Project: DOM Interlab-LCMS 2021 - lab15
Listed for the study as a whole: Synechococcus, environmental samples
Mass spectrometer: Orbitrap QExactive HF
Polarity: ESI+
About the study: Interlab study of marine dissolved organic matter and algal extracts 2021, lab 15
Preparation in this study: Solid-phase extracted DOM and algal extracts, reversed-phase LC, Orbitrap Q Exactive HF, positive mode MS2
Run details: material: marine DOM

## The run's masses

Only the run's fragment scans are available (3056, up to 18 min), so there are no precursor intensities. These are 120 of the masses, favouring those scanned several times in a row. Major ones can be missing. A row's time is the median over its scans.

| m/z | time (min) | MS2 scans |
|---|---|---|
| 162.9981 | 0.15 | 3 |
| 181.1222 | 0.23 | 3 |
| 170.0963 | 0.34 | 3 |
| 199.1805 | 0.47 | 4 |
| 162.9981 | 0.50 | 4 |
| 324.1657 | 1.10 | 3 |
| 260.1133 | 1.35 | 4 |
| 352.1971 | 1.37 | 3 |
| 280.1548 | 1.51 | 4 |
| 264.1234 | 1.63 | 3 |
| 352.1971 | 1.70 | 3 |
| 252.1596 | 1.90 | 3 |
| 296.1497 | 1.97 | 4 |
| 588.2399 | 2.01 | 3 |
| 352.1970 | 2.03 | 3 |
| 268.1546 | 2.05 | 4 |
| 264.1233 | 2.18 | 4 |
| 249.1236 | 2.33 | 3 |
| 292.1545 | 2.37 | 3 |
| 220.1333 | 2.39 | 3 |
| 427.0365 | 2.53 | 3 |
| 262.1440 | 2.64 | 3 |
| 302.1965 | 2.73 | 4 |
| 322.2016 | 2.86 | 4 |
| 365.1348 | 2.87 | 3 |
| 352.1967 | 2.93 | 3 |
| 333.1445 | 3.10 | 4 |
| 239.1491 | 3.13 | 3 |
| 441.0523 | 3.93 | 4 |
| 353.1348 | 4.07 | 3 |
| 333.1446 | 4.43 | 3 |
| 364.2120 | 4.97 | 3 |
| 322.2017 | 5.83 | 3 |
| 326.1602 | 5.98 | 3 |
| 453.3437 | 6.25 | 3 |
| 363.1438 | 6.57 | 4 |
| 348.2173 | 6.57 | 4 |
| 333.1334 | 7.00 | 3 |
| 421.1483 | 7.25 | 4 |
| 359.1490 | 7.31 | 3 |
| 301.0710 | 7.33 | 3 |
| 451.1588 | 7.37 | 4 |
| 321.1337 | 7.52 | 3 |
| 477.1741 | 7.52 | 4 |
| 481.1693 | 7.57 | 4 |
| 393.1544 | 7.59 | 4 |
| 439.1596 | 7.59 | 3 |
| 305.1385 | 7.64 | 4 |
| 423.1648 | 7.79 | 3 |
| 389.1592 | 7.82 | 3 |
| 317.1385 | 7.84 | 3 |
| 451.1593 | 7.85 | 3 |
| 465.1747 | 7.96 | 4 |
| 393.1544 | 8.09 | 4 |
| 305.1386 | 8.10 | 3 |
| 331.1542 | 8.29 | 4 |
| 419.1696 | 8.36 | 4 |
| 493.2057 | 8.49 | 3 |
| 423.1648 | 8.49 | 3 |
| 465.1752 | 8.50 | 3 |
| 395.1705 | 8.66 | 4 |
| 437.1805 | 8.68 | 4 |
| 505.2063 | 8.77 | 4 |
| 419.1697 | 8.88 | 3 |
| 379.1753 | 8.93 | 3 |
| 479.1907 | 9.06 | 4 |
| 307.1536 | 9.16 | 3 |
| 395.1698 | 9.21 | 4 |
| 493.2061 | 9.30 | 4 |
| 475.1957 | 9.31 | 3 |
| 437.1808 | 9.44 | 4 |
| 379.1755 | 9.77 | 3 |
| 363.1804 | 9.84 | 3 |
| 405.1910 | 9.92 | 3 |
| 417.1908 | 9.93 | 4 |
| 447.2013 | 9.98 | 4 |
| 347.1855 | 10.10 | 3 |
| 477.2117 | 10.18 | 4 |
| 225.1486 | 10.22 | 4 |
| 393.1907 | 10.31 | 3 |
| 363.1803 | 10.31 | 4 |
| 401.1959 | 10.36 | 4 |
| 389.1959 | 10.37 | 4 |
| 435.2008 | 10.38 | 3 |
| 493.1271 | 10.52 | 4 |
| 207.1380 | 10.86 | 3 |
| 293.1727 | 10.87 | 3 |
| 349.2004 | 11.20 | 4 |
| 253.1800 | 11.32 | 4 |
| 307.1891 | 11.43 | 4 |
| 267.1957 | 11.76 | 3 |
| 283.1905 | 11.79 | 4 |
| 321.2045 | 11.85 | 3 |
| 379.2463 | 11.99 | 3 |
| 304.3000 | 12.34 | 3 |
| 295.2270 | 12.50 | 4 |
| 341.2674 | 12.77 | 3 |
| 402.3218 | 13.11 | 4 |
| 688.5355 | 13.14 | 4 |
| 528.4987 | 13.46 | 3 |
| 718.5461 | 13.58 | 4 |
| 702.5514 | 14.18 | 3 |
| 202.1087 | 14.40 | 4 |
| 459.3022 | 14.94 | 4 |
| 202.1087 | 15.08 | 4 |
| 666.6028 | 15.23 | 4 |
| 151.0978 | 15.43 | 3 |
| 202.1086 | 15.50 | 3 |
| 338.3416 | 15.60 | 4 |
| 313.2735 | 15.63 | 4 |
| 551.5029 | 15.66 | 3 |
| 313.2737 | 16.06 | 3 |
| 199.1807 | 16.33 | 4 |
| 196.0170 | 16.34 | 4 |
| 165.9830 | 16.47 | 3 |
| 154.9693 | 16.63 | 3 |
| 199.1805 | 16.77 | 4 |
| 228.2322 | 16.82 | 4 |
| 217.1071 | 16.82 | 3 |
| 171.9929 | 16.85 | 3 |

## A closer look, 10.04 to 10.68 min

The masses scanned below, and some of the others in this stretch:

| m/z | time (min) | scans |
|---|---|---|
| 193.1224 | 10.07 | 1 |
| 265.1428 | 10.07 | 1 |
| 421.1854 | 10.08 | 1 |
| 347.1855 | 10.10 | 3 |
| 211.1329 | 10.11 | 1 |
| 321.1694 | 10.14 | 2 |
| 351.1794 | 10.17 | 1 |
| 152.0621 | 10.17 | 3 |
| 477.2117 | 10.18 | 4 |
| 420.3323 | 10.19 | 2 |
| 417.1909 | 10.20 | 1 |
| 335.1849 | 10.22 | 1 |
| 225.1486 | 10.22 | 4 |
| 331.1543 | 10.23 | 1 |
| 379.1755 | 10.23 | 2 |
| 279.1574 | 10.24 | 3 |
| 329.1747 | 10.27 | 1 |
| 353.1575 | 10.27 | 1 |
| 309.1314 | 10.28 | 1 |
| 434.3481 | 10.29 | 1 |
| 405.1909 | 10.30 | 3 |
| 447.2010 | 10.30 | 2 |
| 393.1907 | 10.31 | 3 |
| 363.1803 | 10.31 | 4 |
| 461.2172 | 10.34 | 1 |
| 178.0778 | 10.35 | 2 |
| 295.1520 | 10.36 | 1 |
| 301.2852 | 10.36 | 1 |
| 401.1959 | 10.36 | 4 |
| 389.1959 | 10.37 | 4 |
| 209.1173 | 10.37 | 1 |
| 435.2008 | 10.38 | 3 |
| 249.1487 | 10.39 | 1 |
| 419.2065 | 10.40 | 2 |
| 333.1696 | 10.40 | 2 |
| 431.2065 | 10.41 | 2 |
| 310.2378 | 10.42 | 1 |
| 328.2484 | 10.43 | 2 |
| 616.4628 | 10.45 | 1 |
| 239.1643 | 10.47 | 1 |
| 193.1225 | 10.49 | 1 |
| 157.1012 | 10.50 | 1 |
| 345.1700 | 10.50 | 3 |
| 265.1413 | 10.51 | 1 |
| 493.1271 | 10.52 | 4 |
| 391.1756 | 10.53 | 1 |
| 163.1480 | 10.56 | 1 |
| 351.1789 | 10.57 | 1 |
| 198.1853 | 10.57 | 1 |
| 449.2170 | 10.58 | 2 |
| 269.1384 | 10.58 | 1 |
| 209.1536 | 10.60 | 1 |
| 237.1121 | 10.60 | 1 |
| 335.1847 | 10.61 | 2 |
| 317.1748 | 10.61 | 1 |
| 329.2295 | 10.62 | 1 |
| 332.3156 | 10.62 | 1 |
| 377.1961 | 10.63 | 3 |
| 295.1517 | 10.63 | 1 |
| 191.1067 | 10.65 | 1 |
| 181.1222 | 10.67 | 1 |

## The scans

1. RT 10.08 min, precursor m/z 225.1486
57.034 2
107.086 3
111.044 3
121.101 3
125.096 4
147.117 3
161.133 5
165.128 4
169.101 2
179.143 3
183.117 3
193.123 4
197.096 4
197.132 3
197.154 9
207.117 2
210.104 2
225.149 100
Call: Composition C13H21O3+; not identified further.
Annotated peaks:
57.034 C3H5O+
107.086 C8H11+
111.044 C6H7O2+
121.101 C9H13+
125.096 C8H13O+
147.117 C11H15+
161.133 C12H17+
165.128 C11H17O+
179.143 C12H19O+
193.123 C12H17O2+
197.154 C12H21O2+
225.149 precursor

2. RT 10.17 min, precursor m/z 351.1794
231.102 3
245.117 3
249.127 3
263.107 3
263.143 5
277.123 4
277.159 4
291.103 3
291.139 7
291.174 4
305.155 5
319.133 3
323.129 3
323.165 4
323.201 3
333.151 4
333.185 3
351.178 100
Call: Unassigned.

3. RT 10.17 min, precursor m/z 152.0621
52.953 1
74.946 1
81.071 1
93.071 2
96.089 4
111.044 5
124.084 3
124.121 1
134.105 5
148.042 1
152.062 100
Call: No annotation.

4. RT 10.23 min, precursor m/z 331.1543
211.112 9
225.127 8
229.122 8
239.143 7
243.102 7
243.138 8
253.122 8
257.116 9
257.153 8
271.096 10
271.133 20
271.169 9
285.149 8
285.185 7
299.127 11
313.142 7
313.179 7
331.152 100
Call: Precursor loses CH2O2 to 285.149.

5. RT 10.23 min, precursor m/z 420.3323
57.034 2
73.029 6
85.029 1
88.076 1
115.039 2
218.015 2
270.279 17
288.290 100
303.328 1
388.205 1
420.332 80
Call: Best ion formula, uncertain: C22H46NO6+.
Annotated peaks:
73.029 C3H5O2+
270.279 C17H36NO+
288.290 C17H38NO2+
420.332 precursor

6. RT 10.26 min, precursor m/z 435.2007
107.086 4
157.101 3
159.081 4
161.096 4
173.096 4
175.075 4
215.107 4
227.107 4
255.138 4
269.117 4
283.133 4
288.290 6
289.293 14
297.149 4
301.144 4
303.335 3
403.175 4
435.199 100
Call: Precursor loses CH4O to 403.175, C6H12O6 to 255.138. Fragments with one fitting formula: 157.101 C12H13+, 107.086 C8H11+.

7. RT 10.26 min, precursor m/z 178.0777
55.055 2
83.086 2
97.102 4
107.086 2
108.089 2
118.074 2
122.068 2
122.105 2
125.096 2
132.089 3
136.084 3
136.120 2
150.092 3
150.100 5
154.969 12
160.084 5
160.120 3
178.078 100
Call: Not annotated.

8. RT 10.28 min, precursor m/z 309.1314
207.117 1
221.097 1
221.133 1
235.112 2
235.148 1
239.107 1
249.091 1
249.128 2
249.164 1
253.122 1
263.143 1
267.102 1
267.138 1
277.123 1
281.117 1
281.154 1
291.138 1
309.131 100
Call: Probably not a sample metabolite as such: calcium adduct ion, CaC14H25N2OS+.

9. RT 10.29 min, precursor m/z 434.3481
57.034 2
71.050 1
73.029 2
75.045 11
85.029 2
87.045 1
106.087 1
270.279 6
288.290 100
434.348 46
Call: Composition C23H48NO6+; not identified further.
Annotated peaks:
75.045 C3H7O2+
270.279 C17H36NO+
288.290 C17H38NO2+
434.348 precursor

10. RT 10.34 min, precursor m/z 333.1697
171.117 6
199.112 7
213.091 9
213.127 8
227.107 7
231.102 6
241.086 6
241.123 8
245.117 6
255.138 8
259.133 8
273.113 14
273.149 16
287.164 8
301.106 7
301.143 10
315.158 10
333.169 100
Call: Composition C19H25O5+; not identified further.
Annotated peaks:
171.117 C13H15+
199.112 C14H15O+
213.091 C14H13O2+
213.127 C15H17O+
227.107 C15H15O2+
231.102 C14H15O3+
241.123 C16H17O2+
245.117 C15H17O3+
255.138 C17H19O2+
259.133 C16H19O3+
273.113 C16H17O4+
273.149 C17H21O3+
287.164 C18H23O3+
333.169 precursor

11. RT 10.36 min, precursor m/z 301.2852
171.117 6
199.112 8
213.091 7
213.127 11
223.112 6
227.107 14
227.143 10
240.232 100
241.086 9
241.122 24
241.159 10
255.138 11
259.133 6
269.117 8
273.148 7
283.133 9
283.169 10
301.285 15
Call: C17H37N2O2+; most likely C17H36N2O2 as [M+H]+. No structure assigned.
Structure candidates for C17H36N2O2 [M+H]+, most likely first:
lauramidopropyl dimethylamine oxide, CCCCCCCCCCCC(=O)NCCC[N+](C)(C)[O-], p=38%
N-[3-(2-hydroxyethylamino)propyl]dodecanamide, CCCCCCCCCCCC(=O)NCCCNCCO, p=5%
something else, p=57%
Annotated peaks:
240.232 C15H30NO+
301.285 precursor

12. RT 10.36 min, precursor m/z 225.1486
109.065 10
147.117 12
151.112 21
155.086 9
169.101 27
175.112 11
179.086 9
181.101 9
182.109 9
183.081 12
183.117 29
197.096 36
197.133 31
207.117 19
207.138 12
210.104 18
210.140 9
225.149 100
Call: C13H21O3+; most likely C13H20O3 as [M+H]+. No structure assigned.

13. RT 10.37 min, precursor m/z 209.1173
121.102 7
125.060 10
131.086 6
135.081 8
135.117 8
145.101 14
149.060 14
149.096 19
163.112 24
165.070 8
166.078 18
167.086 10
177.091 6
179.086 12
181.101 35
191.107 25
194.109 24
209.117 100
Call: Composition C12H17O3+; not identified further.
Annotated peaks:
121.102 C9H13+
125.060 C7H9O2+
131.086 C10H11+
135.081 C9H11O+
135.117 C10H15+
145.101 C11H13+
149.060 C9H9O2+
149.096 C10H13O+
163.112 C11H15O+
177.091 C11H13O2+
191.107 C12H15O2+
209.117 precursor

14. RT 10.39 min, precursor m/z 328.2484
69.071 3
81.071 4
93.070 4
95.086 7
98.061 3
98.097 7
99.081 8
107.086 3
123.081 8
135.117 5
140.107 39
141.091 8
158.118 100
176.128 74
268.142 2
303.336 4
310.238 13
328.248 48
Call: Level 3: C18H33NO4 | [M+H]+ | CC(C)CC1NC(=O)CCCCCCCC(C)OC(=O)CC1O or isomer.
Annotated peaks:
107.086 C8H11+
123.081 C8H11O+
135.117 C10H15+
140.107 C8H14NO+
158.118 C8H16NO2+
176.128 C8H18NO3+
310.238 C18H32NO3+
328.248 precursor

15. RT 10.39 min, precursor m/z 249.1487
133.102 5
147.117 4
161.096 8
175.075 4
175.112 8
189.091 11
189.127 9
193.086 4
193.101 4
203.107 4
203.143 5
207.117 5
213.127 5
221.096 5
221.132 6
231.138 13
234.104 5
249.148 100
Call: Composition C15H21O3+; not identified further.
Annotated peaks:
133.102 C10H13+
147.117 C11H15+
161.096 C11H13O+
175.075 C11H11O2+
175.112 C12H15O+
189.091 C12H13O2+
189.127 C13H17O+
193.086 C11H13O3+
203.107 C13H15O2+
203.143 C14H19O+
213.127 C15H17O+
231.138 C15H19O2+
249.148 precursor

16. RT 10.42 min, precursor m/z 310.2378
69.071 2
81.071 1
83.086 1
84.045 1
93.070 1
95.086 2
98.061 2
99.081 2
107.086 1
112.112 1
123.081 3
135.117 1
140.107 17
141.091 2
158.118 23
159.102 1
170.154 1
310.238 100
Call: Appears at about the same time as scan 14, and the two masses fit one molecule, C18H33NO4, as [M+H]+ there and [M+H-H2O]+ here. The ion is then C18H32NO3+.
Annotated peaks:
69.071 C5H9+
81.071 C6H9+
93.070 C7H9+
95.086 C7H11+
98.061 C5H8NO+
99.081 C6H11O+
112.112 C7H14N+
123.081 C8H11O+
135.117 C10H15+
140.107 C8H14NO+
141.091 C8H13O2+
158.118 C8H16NO2+
310.238 precursor

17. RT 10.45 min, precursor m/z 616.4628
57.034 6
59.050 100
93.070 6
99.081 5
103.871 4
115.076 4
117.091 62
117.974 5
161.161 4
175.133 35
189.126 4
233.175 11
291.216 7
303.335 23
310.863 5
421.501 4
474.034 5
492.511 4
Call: Likely PPG (10), CC(O)COC(C)COC(C)COC(C)COC(C)COC(C)COC(C)COC(C)COC(C)COC(C)CO (C30H62O11, [M+NH4]+). Likely class: Organooxygen compounds.
Structure candidates for C30H62O11 [M+NH4]+, most likely first:
PPG (10), CC(O)COC(C)COC(C)COC(C)COC(C)COC(C)COC(C)COC(C)COC(C)COC(C)CO, p=79%
CC(O)COC(C)COC(C)COC(C)COC(C)COCC(C)OCC(C)OCC(C)OCC(C)OCC(C)O, p=6%
something else, p=15%
Annotated peaks:
57.034 C3H5O+
59.050 C3H7O+
93.070 C7H9+
99.081 C6H11O+
115.076 C6H11O2+
117.091 C6H13O2+
175.133 C9H19O3+
233.175 C12H25O4+

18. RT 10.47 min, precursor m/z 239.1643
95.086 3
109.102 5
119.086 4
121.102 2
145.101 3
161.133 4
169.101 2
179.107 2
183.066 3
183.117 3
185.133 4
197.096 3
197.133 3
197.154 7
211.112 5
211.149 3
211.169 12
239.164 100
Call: Composition C14H23O3+; not identified further.
Annotated peaks:
95.086 C7H11+
109.102 C8H13+
119.086 C9H11+
121.102 C9H13+
145.101 C11H13+
161.133 C12H17+
169.101 C13H13+
179.107 C11H15O2+
185.133 C14H17+
197.154 C12H21O2+
211.169 C13H23O2+
239.164 precursor

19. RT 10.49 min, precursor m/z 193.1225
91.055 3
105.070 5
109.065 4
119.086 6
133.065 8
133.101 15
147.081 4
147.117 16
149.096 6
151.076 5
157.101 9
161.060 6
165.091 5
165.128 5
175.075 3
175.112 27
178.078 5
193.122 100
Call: Composition C12H17O2+; not identified further.
Annotated peaks:
91.055 C7H7+
105.070 C8H9+
109.065 C7H9O+
119.086 C9H11+
133.065 C9H9O+
133.101 C10H13+
147.081 C10H11O+
147.117 C11H15+
149.096 C10H13O+
151.076 C9H11O2+
157.101 C12H13+
165.091 C10H13O2+
165.128 C11H17O+
175.112 C12H15O+
193.122 precursor

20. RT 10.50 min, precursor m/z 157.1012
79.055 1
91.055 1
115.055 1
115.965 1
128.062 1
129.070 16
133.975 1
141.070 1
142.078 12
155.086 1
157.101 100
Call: Composition C12H13+; not identified further.
Annotated peaks:
91.055 C7H7+
115.055 C9H7+
129.070 C10H9+
141.070 C11H9+
142.078 C11H10+•
157.101 precursor

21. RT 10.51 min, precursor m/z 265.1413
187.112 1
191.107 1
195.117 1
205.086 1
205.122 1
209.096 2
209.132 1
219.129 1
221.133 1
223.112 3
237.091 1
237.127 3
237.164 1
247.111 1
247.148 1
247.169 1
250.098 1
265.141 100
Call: Best ion formula, uncertain: C13H22NaO4+. This spectrum alone may not be enough to confirm it.

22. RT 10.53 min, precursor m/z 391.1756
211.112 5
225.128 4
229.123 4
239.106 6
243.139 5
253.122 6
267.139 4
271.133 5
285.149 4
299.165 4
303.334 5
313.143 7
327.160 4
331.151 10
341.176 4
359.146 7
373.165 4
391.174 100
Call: Best ion formula, uncertain: C21H27O7+.
Structure candidates for C21H26O7 [M+H]+, most likely first:
COC1=CC(O)C2CC3OC(=O)CC4C(C)=C(OC)C(=O)C(C2(C)C1=O)C34C, p=13%
COC1=CCC2CC3OC(=O)CC4C(CO)=C(OC)C(=O)C(C2(C)C1=O)C34C, p=4%
COC1C(=O)C=C(C)C2CC3OC(=O)CC4C(C)C(=O)C5(O)OCC34C5C21C, p=3%
something else, p=80%
Annotated peaks:
211.112 C15H15O+
225.128 C16H17O+
229.123 C15H17O2+
243.139 C16H19O2+
253.122 C17H17O2+
267.139 C18H19O2+
271.133 C17H19O3+
285.149 C18H21O3+
299.165 C19H23O3+
327.160 C20H23O4+
373.165 C21H25O6+
391.174 precursor

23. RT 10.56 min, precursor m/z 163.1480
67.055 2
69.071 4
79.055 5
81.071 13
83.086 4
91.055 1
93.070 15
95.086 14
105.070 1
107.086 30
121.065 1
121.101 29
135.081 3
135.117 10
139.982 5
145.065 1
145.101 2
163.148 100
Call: Composition C12H19+; not identified further.
Annotated peaks:
67.055 C5H7+
69.071 C5H9+
79.055 C6H7+
81.071 C6H9+
83.086 C6H11+
91.055 C7H7+
93.070 C7H9+
95.086 C7H11+
107.086 C8H11+
121.101 C9H13+
135.117 C10H15+
163.148 precursor

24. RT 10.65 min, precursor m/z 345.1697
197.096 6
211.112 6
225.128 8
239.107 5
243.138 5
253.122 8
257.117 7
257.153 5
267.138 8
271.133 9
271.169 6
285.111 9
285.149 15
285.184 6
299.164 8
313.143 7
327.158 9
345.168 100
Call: Precursor loses CH2O2 to 299.164, C2H4O2 to 285.149, C2H2O3 to 271.169.

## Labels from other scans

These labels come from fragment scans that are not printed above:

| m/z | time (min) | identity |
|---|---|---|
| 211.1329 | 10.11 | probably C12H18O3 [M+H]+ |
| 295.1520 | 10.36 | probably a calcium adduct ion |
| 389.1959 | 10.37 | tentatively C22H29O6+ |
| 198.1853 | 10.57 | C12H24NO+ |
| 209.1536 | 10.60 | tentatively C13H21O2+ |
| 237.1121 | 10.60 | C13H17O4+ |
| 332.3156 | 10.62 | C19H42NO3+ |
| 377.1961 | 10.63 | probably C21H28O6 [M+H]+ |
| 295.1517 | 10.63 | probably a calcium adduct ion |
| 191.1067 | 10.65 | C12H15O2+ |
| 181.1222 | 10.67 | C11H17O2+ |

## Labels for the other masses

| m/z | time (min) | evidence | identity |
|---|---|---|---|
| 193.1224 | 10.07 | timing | probably [M+H-H2O]+ of the molecule that gives 211.1329 (C12H18O3) |
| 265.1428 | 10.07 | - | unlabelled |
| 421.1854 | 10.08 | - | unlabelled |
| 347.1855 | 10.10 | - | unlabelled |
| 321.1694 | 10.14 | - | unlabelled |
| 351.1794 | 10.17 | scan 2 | unlabelled |
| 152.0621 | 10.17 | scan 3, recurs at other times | unlabelled (perhaps background, or a peak's tail) |
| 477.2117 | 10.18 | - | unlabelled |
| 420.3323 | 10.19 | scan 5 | tentatively C22H46NO6+ |
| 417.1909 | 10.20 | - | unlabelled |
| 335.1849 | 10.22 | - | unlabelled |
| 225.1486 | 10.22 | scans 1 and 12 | probably C13H20O3 [M+H]+ |
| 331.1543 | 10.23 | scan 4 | unlabelled |
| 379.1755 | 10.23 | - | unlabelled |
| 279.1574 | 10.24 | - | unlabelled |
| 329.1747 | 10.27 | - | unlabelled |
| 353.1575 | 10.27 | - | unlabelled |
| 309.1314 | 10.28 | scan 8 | probably a calcium adduct ion |
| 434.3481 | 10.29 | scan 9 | C23H48NO6+ |
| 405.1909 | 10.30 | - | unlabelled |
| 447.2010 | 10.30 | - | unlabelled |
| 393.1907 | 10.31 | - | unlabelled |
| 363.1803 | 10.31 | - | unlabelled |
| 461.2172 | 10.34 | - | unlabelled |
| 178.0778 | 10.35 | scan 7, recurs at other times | unlabelled (perhaps background, or a peak's tail) |
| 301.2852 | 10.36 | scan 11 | probably C17H36N2O2 [M+H]+ |
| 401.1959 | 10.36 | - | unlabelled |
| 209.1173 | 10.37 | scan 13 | C12H17O3+ |
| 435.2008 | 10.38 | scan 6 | unlabelled |
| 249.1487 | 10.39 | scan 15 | C15H21O3+ |
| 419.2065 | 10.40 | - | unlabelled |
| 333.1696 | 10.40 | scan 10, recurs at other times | C19H25O5+ (perhaps background, or a peak's tail) |
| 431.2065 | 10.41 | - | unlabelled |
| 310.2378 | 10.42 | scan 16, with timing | probably [M+H-H2O]+ of the molecule that gives 328.2484 (tentatively CC(C)CC1NC(=O)CCCCCCCC(C)OC(=O)CC1O or an isomer) |
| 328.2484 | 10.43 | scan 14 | tentatively CC(C)CC1NC(=O)CCCCCCCC(C)OC(=O)CC1O or an isomer, C18H33NO4 [M+H]+ |
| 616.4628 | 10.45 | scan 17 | likely PPG (10), C30H62O11 [M+NH4]+, usually a lab contaminant |
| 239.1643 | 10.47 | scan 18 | C14H23O3+ |
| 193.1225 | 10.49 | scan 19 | C12H17O2+ |
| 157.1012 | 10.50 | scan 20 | C12H13+ |
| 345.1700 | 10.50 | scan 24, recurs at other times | unlabelled (perhaps background, or a peak's tail) |
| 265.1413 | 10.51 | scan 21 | tentatively C13H22NaO4+ |
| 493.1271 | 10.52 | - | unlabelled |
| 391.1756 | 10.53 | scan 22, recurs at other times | tentatively C21H27O7+ (perhaps background, or a peak's tail) |
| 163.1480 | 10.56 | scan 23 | C12H19+ |
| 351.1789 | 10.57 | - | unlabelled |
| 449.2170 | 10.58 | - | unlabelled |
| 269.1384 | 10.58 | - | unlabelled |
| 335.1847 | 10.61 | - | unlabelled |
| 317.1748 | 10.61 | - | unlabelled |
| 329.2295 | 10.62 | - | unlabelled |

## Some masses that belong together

- At 10.11 min, 2 masses probably come from one molecule, C12H18O3: 211.1329 [M+H]+ and 193.1224 [M+H-H2O]+.
- At 10.43 min, 2 masses probably come from one molecule, tentatively CC(C)CC1NC(=O)CCCCCCCC(C)OC(=O)CC1O or an isomer (C18H33NO4): 328.2484 [M+H]+ and 310.2378 [M+H-H2O]+.